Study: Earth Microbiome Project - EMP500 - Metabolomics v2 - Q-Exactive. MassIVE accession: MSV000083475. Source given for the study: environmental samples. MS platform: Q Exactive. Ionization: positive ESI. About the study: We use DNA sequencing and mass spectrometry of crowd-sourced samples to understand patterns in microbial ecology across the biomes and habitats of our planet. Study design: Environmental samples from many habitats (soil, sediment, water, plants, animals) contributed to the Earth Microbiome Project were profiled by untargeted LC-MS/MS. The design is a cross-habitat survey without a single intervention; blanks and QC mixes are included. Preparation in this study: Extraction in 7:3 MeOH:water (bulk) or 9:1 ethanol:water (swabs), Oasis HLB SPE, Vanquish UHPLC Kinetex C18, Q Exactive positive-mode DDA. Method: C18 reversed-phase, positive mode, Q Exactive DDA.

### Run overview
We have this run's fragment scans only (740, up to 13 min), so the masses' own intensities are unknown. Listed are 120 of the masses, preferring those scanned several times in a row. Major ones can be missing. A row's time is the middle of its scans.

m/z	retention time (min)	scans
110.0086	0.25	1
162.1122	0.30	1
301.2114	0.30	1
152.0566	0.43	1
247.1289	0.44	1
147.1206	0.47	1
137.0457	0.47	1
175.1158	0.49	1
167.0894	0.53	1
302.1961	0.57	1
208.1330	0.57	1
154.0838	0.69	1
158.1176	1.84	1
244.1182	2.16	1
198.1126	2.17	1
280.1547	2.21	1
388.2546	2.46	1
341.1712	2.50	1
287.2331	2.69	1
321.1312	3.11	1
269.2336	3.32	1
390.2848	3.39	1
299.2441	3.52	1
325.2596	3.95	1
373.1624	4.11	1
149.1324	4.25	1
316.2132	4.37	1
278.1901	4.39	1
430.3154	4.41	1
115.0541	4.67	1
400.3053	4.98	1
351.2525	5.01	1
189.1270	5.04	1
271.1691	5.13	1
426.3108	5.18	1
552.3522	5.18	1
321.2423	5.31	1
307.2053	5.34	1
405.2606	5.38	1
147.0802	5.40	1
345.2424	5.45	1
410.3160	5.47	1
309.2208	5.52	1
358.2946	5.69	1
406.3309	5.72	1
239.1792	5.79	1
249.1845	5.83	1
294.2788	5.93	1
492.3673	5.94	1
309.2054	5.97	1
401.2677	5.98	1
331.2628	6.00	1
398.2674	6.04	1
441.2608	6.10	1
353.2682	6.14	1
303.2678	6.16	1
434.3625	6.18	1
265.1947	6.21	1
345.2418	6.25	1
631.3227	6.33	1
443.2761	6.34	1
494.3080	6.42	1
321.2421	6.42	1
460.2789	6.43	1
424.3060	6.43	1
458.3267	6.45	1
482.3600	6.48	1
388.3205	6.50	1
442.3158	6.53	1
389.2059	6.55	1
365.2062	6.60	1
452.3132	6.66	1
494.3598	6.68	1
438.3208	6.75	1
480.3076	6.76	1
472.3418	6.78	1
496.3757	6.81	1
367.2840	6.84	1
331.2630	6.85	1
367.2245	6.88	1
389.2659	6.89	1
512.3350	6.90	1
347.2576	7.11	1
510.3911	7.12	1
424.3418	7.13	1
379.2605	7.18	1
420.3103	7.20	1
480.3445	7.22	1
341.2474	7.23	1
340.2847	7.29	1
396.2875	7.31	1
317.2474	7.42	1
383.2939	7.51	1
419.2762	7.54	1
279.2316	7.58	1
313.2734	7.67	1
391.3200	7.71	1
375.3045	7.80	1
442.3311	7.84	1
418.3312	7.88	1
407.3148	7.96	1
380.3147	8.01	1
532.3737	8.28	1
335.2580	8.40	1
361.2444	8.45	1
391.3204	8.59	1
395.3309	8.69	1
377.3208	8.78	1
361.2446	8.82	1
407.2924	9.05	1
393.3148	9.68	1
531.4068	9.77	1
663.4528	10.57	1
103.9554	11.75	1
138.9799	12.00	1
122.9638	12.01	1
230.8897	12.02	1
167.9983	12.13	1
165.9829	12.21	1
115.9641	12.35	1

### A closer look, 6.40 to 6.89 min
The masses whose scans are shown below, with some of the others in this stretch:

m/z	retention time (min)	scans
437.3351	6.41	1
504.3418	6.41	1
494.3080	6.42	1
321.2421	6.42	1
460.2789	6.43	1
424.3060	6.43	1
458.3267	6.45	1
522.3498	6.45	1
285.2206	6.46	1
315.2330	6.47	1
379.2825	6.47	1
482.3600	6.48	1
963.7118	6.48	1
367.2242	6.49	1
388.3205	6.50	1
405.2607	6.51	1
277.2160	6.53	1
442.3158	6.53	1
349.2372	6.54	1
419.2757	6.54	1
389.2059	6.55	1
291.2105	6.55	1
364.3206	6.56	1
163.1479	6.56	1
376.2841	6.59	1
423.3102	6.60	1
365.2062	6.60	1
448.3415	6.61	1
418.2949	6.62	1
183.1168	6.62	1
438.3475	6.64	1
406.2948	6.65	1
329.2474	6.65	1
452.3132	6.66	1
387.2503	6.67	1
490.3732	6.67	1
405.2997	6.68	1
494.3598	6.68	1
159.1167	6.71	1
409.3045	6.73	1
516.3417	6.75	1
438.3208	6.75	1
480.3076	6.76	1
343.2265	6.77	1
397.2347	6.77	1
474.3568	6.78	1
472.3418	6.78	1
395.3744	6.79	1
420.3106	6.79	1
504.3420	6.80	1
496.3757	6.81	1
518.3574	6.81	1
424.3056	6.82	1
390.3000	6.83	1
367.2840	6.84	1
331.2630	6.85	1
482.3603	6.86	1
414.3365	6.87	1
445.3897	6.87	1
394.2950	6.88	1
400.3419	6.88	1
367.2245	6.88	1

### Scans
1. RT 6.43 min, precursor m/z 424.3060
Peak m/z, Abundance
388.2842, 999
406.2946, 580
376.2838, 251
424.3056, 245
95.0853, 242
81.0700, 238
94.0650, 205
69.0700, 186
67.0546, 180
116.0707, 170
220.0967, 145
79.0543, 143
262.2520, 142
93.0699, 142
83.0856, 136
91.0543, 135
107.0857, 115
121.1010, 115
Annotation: Composition C24H42NO5+; not identified further. (p = 0.97).
Annotated peaks: 424.3056: C24H42NO5+ precursor | 406.2946: C24H40NO4+ (H2O lost) | 388.2842: C24H38NO3+ (2 H2O lost) | 376.2838: C23H38NO3+ (CH4O2 lost) | 262.2520: C18H32N+ | 220.0967: C12H14NO3+ | 121.1010: C9H13+ | 116.0707: C5H10NO2+ | 107.0857: C8H11+ | 95.0853: C7H11+ | 94.0650: C6H8N+ | 93.0699: C7H9+ | 91.0543: C7H7+ | 83.0856: C6H11+ | 81.0700: C6H9+ | 79.0543: C6H7+ | 69.0700: C5H9+ | 67.0546: C5H7+

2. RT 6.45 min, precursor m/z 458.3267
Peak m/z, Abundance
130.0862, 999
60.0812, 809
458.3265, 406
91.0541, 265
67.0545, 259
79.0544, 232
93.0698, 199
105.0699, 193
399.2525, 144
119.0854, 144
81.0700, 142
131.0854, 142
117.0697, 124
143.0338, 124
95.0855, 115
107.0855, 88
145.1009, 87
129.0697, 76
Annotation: Composition C28H44NO4+; not identified further. (p = 1.00).
Annotated peaks: 458.3265: C28H44NO4+ precursor | 399.2525: C25H35O4+ (C3H9N lost) | 145.1009: C11H13+ | 143.0338: C6H7O4+ | 131.0854: C10H11+ | 130.0862: C6H12NO2+ | 129.0697: C10H9+ | 119.0854: C9H11+ | 117.0697: C9H9+ | 107.0855: C8H11+ | 105.0699: C8H9+ | 95.0855: C7H11+ | 93.0698: C7H9+ | 91.0541: C7H7+ | 81.0700: C6H9+ | 79.0544: C6H7+ | 67.0545: C5H7+ | 60.0812: C3H10N+

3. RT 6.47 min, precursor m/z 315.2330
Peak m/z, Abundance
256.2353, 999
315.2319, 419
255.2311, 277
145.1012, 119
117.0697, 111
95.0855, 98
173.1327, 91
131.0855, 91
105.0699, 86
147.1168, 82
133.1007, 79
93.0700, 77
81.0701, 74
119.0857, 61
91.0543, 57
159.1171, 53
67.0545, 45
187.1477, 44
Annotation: Low-mass fragments fit 173.1327 C13H17+, 159.1171 C12H15+, 147.1168 C11H15+, 145.1012 C11H13+, 133.1007 C10H13+, 131.0855 C10H11+, 119.0857 C9H11+, 117.0697 C9H9+, 105.0699 C8H9+, 95.0855 C7H11+, 93.0700 C7H9+, 91.0543 C7H7+, 81.0701 C6H9+.

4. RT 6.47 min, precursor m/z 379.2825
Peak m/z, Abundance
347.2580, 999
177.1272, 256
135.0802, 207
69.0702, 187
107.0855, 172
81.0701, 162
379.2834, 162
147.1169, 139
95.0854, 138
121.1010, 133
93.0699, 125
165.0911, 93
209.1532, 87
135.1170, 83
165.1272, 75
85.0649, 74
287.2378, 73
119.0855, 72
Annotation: Ion formula probably C23H39O4+. This scan alone may not settle the call. (p = 0.71).
Annotated peaks: 379.2834: C23H39O4+ precursor | 347.2580: C22H35O3+ (CH4O lost) | 209.1532: C13H21O2+ | 177.1272: C12H17O+ | 165.1272: C11H17O+ | 165.0911: C10H13O2+ | 147.1169: C11H15+ | 135.1170: C10H15+ | 135.0802: C9H11O+ | 121.1010: C9H13+ | 119.0855: C9H11+ | 107.0855: C8H11+ | 95.0854: C7H11+ | 93.0699: C7H9+ | 85.0649: C5H9O+ | 81.0701: C6H9+ | 69.0702: C5H9+

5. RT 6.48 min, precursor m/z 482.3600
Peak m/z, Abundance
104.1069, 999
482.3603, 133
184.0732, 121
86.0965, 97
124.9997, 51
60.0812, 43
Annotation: C24H52NO6P, seen as [M+H]+: LPC O-16:0. Compound class: ether lysophosphatidylcholine.
Annotated peaks: 482.3603: C24H53NO6P+ precursor | 184.0732: C5H15NO4P+ | 124.9997: C2H6O4P+ | 104.1069: C5H14NO+ | 86.0965: C5H12N+ | 60.0812: C3H10N+

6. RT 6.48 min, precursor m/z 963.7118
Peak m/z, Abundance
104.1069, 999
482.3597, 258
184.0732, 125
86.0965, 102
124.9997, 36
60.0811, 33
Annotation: Elutes with scan 5, and together they fit one molecule, C24H52NO6P, as [M+H]+ there and [2M+H]+ here. The ion is then C48H105N2O12P2+.
Annotated peaks: 482.3597: C24H53NO6P+ | 184.0732: C5H15NO4P+ | 104.1069: C5H14NO+ | 86.0965: C5H12N+

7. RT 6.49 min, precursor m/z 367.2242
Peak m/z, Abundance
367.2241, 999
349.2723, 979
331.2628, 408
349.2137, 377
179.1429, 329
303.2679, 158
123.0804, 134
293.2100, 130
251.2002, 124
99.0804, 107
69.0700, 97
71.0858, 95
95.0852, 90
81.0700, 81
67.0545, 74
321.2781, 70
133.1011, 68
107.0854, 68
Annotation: Ion formula probably C22H32NaO3+. This scan alone may not settle the call.

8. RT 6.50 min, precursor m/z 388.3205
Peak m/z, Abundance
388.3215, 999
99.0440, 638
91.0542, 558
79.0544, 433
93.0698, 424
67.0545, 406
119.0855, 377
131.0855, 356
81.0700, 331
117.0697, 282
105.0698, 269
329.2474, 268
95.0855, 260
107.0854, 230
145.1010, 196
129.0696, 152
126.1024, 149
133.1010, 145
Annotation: A weak lead: FA 20:5 ester of choline, C25H42NO2, [M]+. (p = 0.56).
Annotated peaks: 388.3215: C25H42NO2+ precursor | 329.2474: C22H33O2+ (C3H9N lost) | 145.1010: C11H13+ | 133.1010: C10H13+ | 131.0855: C10H11+ | 129.0696: C10H9+ | 119.0855: C9H11+ | 117.0697: C9H9+ | 107.0854: C8H11+ | 105.0698: C8H9+ | 99.0440: C5H7O2+ | 95.0855: C7H11+ | 93.0698: C7H9+ | 91.0542: C7H7+ | 81.0700: C6H9+ | 79.0544: C6H7+ | 67.0545: C5H7+

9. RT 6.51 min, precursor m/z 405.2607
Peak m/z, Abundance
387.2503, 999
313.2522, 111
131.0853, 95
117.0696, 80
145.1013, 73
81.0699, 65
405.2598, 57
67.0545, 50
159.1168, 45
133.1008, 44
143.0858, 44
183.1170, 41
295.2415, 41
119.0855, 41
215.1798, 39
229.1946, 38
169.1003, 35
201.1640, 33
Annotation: Ion formula probably C22H38NaO5+. (p = 0.84).
Ranked candidates for C22H38O5 [M+Na]+: misoprostol, CCCCC(C)(O)CC=CC1C(O)CC(=O)C1CCCCCCC(=O)OC (22%) | 15(R)-15-methyl Prostaglandin F2-alpha methyl ester, CCCCCC(C)(O)C=CC1C(O)CC(O)C1CC=CCCCC(=O)OC (5%) | CCCCC(C)(O)CC=CC1C(O)CC(=O)C1CCCCCCC(=O)CO (3%) | not listed (70%)
Annotated peaks: 405.2598: C22H38NaO5+ precursor | 387.2503: C22H36NaO4+ (H2O lost) | 313.2522: C22H33O+ | 183.1170: C14H15+ | 159.1168: C12H15+ | 145.1013: C11H13+ | 143.0858: C11H11+ | 133.1008: C10H13+ | 131.0853: C10H11+ | 119.0855: C9H11+ | 117.0696: C9H9+ | 81.0699: C6H9+ | 67.0545: C5H7+

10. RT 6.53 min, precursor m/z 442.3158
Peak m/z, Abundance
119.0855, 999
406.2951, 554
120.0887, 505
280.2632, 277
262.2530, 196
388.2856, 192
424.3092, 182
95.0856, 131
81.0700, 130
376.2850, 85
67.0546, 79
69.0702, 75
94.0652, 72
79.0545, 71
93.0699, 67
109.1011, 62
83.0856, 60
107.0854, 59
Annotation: Composition C24H44NO6+; not identified further. (p = 0.97).
Annotated peaks: 406.2951: C24H40NO4+ (2 H2O lost) | 376.2850: C23H38NO3+ | 280.2632: C18H34NO+ | 262.2530: C18H32N+ | 119.0855: C9H11+ | 109.1011: C8H13+ | 107.0854: C8H11+ | 95.0856: C7H11+ | 94.0652: C6H8N+ | 93.0699: C7H9+ | 83.0856: C6H11+ | 81.0700: C6H9+ | 79.0545: C6H7+ | 69.0702: C5H9+ | 67.0546: C5H7+

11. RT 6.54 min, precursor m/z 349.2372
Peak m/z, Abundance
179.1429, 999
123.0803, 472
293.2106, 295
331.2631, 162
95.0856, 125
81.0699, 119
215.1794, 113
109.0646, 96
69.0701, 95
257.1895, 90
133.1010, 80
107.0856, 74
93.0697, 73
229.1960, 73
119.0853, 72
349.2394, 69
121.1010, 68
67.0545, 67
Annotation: Composition C21H33O4+; not identified further. This scan alone may not settle the call. (p = 0.97).
Annotated peaks: 349.2394: C21H33O4+ precursor | 293.2106: C18H29O3+ (C3H4O lost) | 257.1895: C18H25O+ (C3H8O3 lost) | 215.1794: C16H23+ | 179.1429: C12H19O+ | 133.1010: C10H13+ | 123.0803: C8H11O+ | 121.1010: C9H13+ | 119.0853: C9H11+ | 109.0646: C7H9O+ | 107.0856: C8H11+ | 95.0856: C7H11+ | 93.0697: C7H9+ | 81.0699: C6H9+ | 69.0701: C5H9+ | 67.0545: C5H7+

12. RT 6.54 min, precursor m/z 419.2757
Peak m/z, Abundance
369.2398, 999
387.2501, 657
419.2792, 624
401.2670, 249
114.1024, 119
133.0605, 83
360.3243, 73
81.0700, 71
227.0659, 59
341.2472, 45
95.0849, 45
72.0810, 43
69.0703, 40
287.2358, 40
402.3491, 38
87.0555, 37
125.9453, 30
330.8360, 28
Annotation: Losses from the precursor: CH4O to 387.2501. Low-mass fragments fit 114.1024 C5H12N3+, 81.0700 C6H9+. Candidate ion formulas, none certain: C23H40NaO5+, score 0.08.

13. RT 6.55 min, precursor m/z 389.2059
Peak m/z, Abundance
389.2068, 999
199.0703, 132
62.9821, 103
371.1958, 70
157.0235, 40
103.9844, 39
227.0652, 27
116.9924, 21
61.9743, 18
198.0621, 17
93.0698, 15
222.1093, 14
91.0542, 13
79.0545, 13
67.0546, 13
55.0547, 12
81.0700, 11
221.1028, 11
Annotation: Losses from the precursor: H2O to 371.1958. Low-mass fragments fit 93.0698 C7H9+, 91.0542 C7H7+, 81.0700 C6H9+, 79.0545 C6H7+, 67.0546 C5H7+.

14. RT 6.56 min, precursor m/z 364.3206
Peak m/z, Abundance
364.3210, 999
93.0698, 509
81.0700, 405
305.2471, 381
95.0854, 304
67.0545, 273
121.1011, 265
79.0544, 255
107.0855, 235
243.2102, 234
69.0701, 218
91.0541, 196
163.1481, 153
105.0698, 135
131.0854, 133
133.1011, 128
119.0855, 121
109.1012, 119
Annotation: Likely formula C23H42NO2 ([M]+, ion C23H42NO2+). (p = 0.84). Class: Organonitrogen compounds.
Annotated peaks: 364.3210: C23H42NO2+ precursor | 305.2471: C20H33O2+ (C3H9N lost) | 163.1481: C12H19+ | 133.1011: C10H13+ | 131.0854: C10H11+ | 121.1011: C9H13+ | 119.0855: C9H11+ | 109.1012: C8H13+ | 107.0855: C8H11+ | 105.0698: C8H9+ | 95.0854: C7H11+ | 93.0698: C7H9+ | 91.0541: C7H7+ | 81.0700: C6H9+ | 79.0544: C6H7+ | 69.0701: C5H9+ | 67.0545: C5H7+

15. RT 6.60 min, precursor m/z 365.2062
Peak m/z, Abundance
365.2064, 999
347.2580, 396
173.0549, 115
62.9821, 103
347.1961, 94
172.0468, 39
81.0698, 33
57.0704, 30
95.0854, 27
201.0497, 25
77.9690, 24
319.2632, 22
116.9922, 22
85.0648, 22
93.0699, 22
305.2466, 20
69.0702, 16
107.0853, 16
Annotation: Losses from the precursor: H2O to 347.1961. Low-mass fragments fit 95.0854 C7H11+, 93.0699 C7H9+, 85.0648 C5H9O+, 81.0698 C6H9+.

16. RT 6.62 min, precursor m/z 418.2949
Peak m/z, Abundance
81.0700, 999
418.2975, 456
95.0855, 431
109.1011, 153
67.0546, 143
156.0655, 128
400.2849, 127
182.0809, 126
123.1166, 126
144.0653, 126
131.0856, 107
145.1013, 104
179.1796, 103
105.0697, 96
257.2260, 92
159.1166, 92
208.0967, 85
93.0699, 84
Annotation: Composition C25H40NO4+; not identified further. (p = 0.91).
Annotated peaks: 418.2975: C25H40NO4+ precursor | 400.2849: C25H38NO3+ (H2O lost) | 257.2260: C19H29+ | 208.0967: C11H14NO3+ | 182.0809: C9H12NO3+ | 179.1796: C13H23+ | 159.1166: C12H15+ | 156.0655: C7H10NO3+ | 145.1013: C11H13+ | 144.0653: C6H10NO3+ | 131.0856: C10H11+ | 123.1166: C9H15+ | 109.1011: C8H13+ | 105.0697: C8H9+ | 95.0855: C7H11+ | 93.0699: C7H9+ | 81.0700: C6H9+ | 67.0546: C5H7+

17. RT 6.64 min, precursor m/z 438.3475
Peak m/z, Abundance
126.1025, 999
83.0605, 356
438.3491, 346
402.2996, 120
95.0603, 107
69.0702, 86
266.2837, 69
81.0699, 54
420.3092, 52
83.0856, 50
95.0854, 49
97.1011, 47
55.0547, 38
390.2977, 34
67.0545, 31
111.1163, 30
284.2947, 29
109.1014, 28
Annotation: Candidate ion formulas, none certain: C28H44N3O+, score 0.52. Top candidate: [M+H]+ of C28H43N3O. Assuming C28H44N3O+: fragment formulas: 266.2837 C18H36N+, 126.1025 C6H12N3+, 97.1011 C7H13+, 95.0854 C7H11+, 95.0603 C5H7N2+, 83.0856 C6H11+, 83.0605 C4H7N2+, 81.0699 C6H9+, 69.0702 C5H9+.

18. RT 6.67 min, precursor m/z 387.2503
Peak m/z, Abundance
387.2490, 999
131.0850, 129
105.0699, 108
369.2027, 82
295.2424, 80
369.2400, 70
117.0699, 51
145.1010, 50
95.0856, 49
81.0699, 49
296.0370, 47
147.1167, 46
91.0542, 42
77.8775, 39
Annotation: Likely formula C22H36O4 ([M+Na]+, ion C22H36NaO4+). (p = 0.78).
Ranked candidates for C22H36O4 [M+Na]+: 11-Deoxy-16,16-dimethyl-PGE2, CCCCC(C)(C)C(O)C=CC1CCC(=O)C1CC=CCCCC(=O)O (11%) | Ciprostene (calcium salt), CCCCCC(O)C=CC1C(O)CC2(C)CC(=CCCCC(=O)O)CC12 (10%) | CCCCC(CC)C(O)C=CC1CCC(=O)C1CC=CCCCC(=O)O (5%) | CCCCCC(O)C=CC1C2CC(C)(CO2)C1CC=CCCCC(=O)O (4%) | not listed (70%)
Annotated peaks: 387.2490: C22H36NaO4+ precursor | 369.2400: C22H34NaO3+ (H2O lost) | 295.2424: C22H31+ | 147.1167: C11H15+ | 145.1010: C11H13+ | 131.0850: C10H11+ | 117.0699: C9H9+ | 105.0699: C8H9+ | 95.0856: C7H11+ | 91.0542: C7H7+ | 81.0699: C6H9+

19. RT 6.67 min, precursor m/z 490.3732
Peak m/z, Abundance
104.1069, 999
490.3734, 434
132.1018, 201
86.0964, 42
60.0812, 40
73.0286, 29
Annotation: Likely LDGCC 16:0, CCCCCCCCCCCCCCCC(=O)OCC(O)COC(OCC[N+](C)(C)C)C(=O)[O-] or a close isomer (C26H51NO7, [M+H]+). (p = 0.84).
Annotated peaks: 490.3734: C26H52NO7+ precursor | 132.1018: C6H14NO2+ | 104.1069: C5H14NO+ | 86.0964: C5H12N+ | 60.0812: C3H10N+

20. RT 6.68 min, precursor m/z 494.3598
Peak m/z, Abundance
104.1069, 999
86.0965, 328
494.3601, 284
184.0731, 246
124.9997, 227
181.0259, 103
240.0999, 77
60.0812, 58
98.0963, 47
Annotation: Lipid LPC O-17:1 (C25H52NO6P, [M+H]+); chains and positions are not fixed. (p = 0.98).
Annotated peaks: 494.3601: C25H53NO6P+ precursor | 240.0999: C8H19NO5P+ | 184.0731: C5H15NO4P+ | 181.0259: C5H10O5P+ | 124.9997: C2H6O4P+ | 104.1069: C5H14NO+ | 98.0963: C6H12N+ | 86.0965: C5H12N+ | 60.0812: C3H10N+

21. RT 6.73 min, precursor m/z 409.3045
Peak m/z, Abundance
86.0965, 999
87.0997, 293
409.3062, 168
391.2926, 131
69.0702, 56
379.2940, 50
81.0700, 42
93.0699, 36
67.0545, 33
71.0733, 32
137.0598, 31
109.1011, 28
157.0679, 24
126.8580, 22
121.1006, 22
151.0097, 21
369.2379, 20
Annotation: Candidate ion formulas, none certain: C23H41N2O4+, score 0.66. Top candidate: [M+H]+ of C23H40N2O4. Assuming C23H41N2O4+: fragments: 86.0965 C5H12N+, 81.0700 C6H9+, 69.0702 C5H9+.

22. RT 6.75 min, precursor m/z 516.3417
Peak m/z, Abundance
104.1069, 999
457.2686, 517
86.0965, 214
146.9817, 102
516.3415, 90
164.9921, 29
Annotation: Appears at about the same time as scan 20, and together they fit one molecule, C25H52NO6P, as [M+H]+ there and [M+Na]+ here. So this ion is probably C25H52NNaO6P+.
Annotated peaks: 516.3415: C25H52NNaO6P+ precursor | 457.2686: C22H43NaO6P+ (C3H9N lost) | 146.9817: C2H5NaO4P+ | 104.1069: C5H14NO+ | 86.0965: C5H12N+

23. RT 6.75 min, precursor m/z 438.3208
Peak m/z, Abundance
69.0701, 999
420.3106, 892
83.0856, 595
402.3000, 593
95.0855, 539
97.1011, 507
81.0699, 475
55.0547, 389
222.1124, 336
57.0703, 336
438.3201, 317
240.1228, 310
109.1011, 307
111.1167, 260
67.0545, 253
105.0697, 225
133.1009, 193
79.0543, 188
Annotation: Composition C25H44NO5+; not identified further. (p = 0.98).
Annotated peaks: 438.3201: C25H44NO5+ precursor | 420.3106: C25H42NO4+ (H2O lost) | 402.3000: C25H40NO3+ (2 H2O lost) | 240.1228: C12H18NO4+ | 222.1124: C12H16NO3+ | 133.1009: C10H13+ | 111.1167: C8H15+ | 109.1011: C8H13+ | 105.0697: C8H9+ | 97.1011: C7H13+ | 95.0855: C7H11+ | 83.0856: C6H11+ | 81.0699: C6H9+ | 79.0543: C6H7+ | 69.0701: C5H9+ | 67.0545: C5H7+ | 57.0703: C4H9+ | 55.0547: C4H7+

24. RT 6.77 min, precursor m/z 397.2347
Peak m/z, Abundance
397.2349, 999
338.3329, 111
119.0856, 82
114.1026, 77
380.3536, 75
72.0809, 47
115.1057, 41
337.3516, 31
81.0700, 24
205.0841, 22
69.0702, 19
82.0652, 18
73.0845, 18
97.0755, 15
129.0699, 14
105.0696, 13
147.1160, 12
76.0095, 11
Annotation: Ion formula probably C23H34NaO4+. This scan alone may not settle the call.

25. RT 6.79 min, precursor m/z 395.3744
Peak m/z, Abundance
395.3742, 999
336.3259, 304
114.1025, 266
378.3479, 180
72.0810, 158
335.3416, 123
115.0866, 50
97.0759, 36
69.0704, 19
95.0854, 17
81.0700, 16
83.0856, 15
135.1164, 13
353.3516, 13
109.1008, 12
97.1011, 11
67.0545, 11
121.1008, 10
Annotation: Likely formula C23H46N4O ([M+H]+, ion C23H47N4O+). (p = 0.97). Class: Fatty Acyls.
Annotated peaks: 395.3742: C23H47N4O+ precursor | 378.3479: C23H44N3O+ (NH3 lost) | 353.3516: C22H45N2O+ (CH2N2 lost) | 336.3259: C22H42NO+ (CH5N3 lost) | 335.3416: C22H43N2+ (CH4N2O lost) | 135.1164: C10H15+ | 115.0866: C5H11N2O+ | 114.1025: C5H12N3+ | 109.1008: C8H13+ | 97.0759: C5H9N2+ | 95.0854: C7H11+ | 83.0856: C6H11+ | 81.0700: C6H9+ | 72.0810: C4H10N+ | 69.0704: C5H9+

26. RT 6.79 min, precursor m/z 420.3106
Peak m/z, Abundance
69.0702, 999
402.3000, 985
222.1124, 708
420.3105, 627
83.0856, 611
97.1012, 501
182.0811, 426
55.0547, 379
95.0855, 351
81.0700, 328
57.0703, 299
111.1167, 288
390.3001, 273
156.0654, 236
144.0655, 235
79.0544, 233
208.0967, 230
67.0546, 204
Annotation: Composition C25H42NO4+; not identified further. (p = 0.98).
Annotated peaks: 420.3105: C25H42NO4+ precursor | 402.3000: C25H40NO3+ (H2O lost) | 390.3001: C24H40NO3+ (CH2O lost) | 222.1124: C12H16NO3+ | 208.0967: C11H14NO3+ | 182.0811: C9H12NO3+ | 156.0654: C7H10NO3+ | 144.0655: C6H10NO3+ | 111.1167: C8H15+ | 97.1012: C7H13+ | 95.0855: C7H11+ | 83.0856: C6H11+ | 81.0700: C6H9+ | 79.0544: C6H7+ | 69.0702: C5H9+ | 67.0546: C5H7+ | 57.0703: C4H9+ | 55.0547: C4H7+

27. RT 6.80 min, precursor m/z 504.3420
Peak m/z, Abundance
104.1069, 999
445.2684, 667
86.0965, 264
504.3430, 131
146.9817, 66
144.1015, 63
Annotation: A weak lead: LPC O-16:0, C24H52NO6P, [M+Na]+. (p = 0.64).
Annotated peaks: 504.3430: C24H52NNaO6P+ precursor | 445.2684: C21H43NaO6P+ (C3H9N lost) | 146.9817: C2H5NaO4P+ | 144.1015: C7H14NO2+ | 104.1069: C5H14NO+ | 86.0965: C5H12N+

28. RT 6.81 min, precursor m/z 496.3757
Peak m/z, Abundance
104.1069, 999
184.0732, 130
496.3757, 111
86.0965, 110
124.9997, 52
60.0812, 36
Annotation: Probably LPC O-17:0, C25H54NO6P, as [M+H]+. (p = 0.80).
Annotated peaks: 496.3757: C25H55NO6P+ precursor | 184.0732: C5H15NO4P+ | 124.9997: C2H6O4P+ | 104.1069: C5H14NO+ | 86.0965: C5H12N+

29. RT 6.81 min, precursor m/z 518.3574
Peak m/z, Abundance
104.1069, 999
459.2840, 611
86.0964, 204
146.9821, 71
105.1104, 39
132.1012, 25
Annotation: Appears at about the same time as scan 28, and together they fit one molecule, C25H54NO6P, as [M+H]+ there and [M+Na]+ here. Probably LPC O-17:0, C25H54NO6P, as [M+Na]+. (p = 0.74).
Annotated peaks: 459.2840: C22H45NaO6P+ (C3H9N lost) | 146.9821: C2H5NaO4P+ | 104.1069: C5H14NO+ | 86.0964: C5H12N+

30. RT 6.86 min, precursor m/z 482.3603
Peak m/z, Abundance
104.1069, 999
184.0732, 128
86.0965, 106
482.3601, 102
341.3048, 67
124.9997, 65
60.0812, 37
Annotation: Appears at about the same time as scan 27, and together they fit one molecule, C24H52NO6P, as [M+Na]+ there and [M+H]+ here. LPC O-16:0, C24H52NO6P, [M+H]+ (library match). Class: ether lysophosphatidylcholine.
Annotated peaks: 482.3601: C24H53NO6P+ precursor | 184.0732: C5H15NO4P+ | 124.9997: C2H6O4P+ | 104.1069: C5H14NO+ | 86.0965: C5H12N+ | 60.0812: C3H10N+

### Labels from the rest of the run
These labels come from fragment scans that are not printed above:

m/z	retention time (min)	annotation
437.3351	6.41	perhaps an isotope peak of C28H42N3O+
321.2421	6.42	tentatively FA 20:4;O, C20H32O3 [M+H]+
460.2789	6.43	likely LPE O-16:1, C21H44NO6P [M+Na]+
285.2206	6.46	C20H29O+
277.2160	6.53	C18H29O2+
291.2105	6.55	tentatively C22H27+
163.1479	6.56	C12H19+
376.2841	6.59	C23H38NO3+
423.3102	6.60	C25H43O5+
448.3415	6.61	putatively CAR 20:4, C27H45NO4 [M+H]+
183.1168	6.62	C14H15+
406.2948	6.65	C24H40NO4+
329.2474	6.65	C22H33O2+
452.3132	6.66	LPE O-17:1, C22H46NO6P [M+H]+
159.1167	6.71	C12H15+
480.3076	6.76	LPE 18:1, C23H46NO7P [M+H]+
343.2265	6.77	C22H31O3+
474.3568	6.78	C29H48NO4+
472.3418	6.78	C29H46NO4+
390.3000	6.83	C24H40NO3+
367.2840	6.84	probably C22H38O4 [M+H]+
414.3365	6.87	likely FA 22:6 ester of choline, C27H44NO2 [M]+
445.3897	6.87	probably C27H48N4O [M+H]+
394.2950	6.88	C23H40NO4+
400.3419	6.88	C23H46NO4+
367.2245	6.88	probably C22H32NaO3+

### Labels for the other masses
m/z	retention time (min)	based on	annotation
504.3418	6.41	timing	probably [M+Na]+ of the molecule that gives 482.3600 (putatively LPC O-16:0)
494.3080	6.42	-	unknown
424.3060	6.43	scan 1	C24H42NO5+
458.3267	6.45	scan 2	C28H44NO4+
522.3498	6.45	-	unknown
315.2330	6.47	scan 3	unknown
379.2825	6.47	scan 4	tentatively C23H39O4+
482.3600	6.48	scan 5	putatively LPC O-16:0, C24H52NO6P [M+H]+
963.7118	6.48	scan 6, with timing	probably [2M+H]+ of the molecule that gives 482.3600 (putatively LPC O-16:0)
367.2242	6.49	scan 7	tentatively C22H32NaO3+
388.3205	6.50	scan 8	tentatively FA 20:5 ester of choline, C25H42NO2 [M]+
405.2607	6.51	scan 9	tentatively C22H38NaO5+
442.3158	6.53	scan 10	C24H44NO6+
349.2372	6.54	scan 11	probably C21H33O4+
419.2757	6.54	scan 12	unknown
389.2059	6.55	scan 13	unknown
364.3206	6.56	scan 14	probably C23H42NO2 [M]+
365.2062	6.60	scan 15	unknown
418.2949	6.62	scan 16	C25H40NO4+
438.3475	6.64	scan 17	unknown
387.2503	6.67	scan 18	probably C22H36O4 [M+Na]+
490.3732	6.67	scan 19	likely LDGCC 16:0 or an isomer, C26H51NO7 [M+H]+
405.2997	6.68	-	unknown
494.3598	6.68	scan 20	LPC O-17:1, C25H52NO6P [M+H]+
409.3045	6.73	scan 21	unknown
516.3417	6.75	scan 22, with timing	probably [M+Na]+ of the molecule that gives 494.3598 (LPC O-17:1)
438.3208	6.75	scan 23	C25H44NO5+
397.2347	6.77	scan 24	tentatively C23H34NaO4+
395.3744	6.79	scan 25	probably C23H46N4O [M+H]+
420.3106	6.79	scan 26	C25H42NO4+
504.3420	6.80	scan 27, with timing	probably [M+Na]+ of the molecule that gives 482.3603 (putatively LPC O-16:0)
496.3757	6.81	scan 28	likely LPC O-17:0, C25H54NO6P [M+H]+
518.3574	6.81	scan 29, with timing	probably [M+Na]+ of the molecule that gives 496.3757 (likely LPC O-17:0)
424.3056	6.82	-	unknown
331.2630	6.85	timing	probably [M+H-2H2O]+ of the molecule that gives 367.2840 (C22H38O4)
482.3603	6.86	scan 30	putatively LPC O-16:0, C24H52NO6P [M+H]+

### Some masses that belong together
- At 6.48 min, 3 masses probably come from one molecule, putatively LPC O-16:0 (C24H52NO6P): 482.3600 [M+H]+, 504.3418 [M+Na]+ and 963.7118 [2M+H]+.
- At 6.68 min, 2 masses probably come from one molecule, LPC O-17:1 (C25H52NO6P): 494.3598 [M+H]+ and 516.3417 [M+Na]+.
- At 6.81 min, 2 masses probably come from one molecule, likely LPC O-17:0 (C25H54NO6P): 496.3757 [M+H]+ and 518.3574 [M+Na]+.
- At 6.84 min, 2 masses probably come from one molecule, C22H38O4: 367.2840 [M+H]+ and 331.2630 [M+H-2H2O]+.
- At 6.86 min, 2 masses probably come from one molecule, putatively LPC O-16:0 (C24H52NO6P): 482.3603 [M+H]+ and 504.3420 [M+Na]+.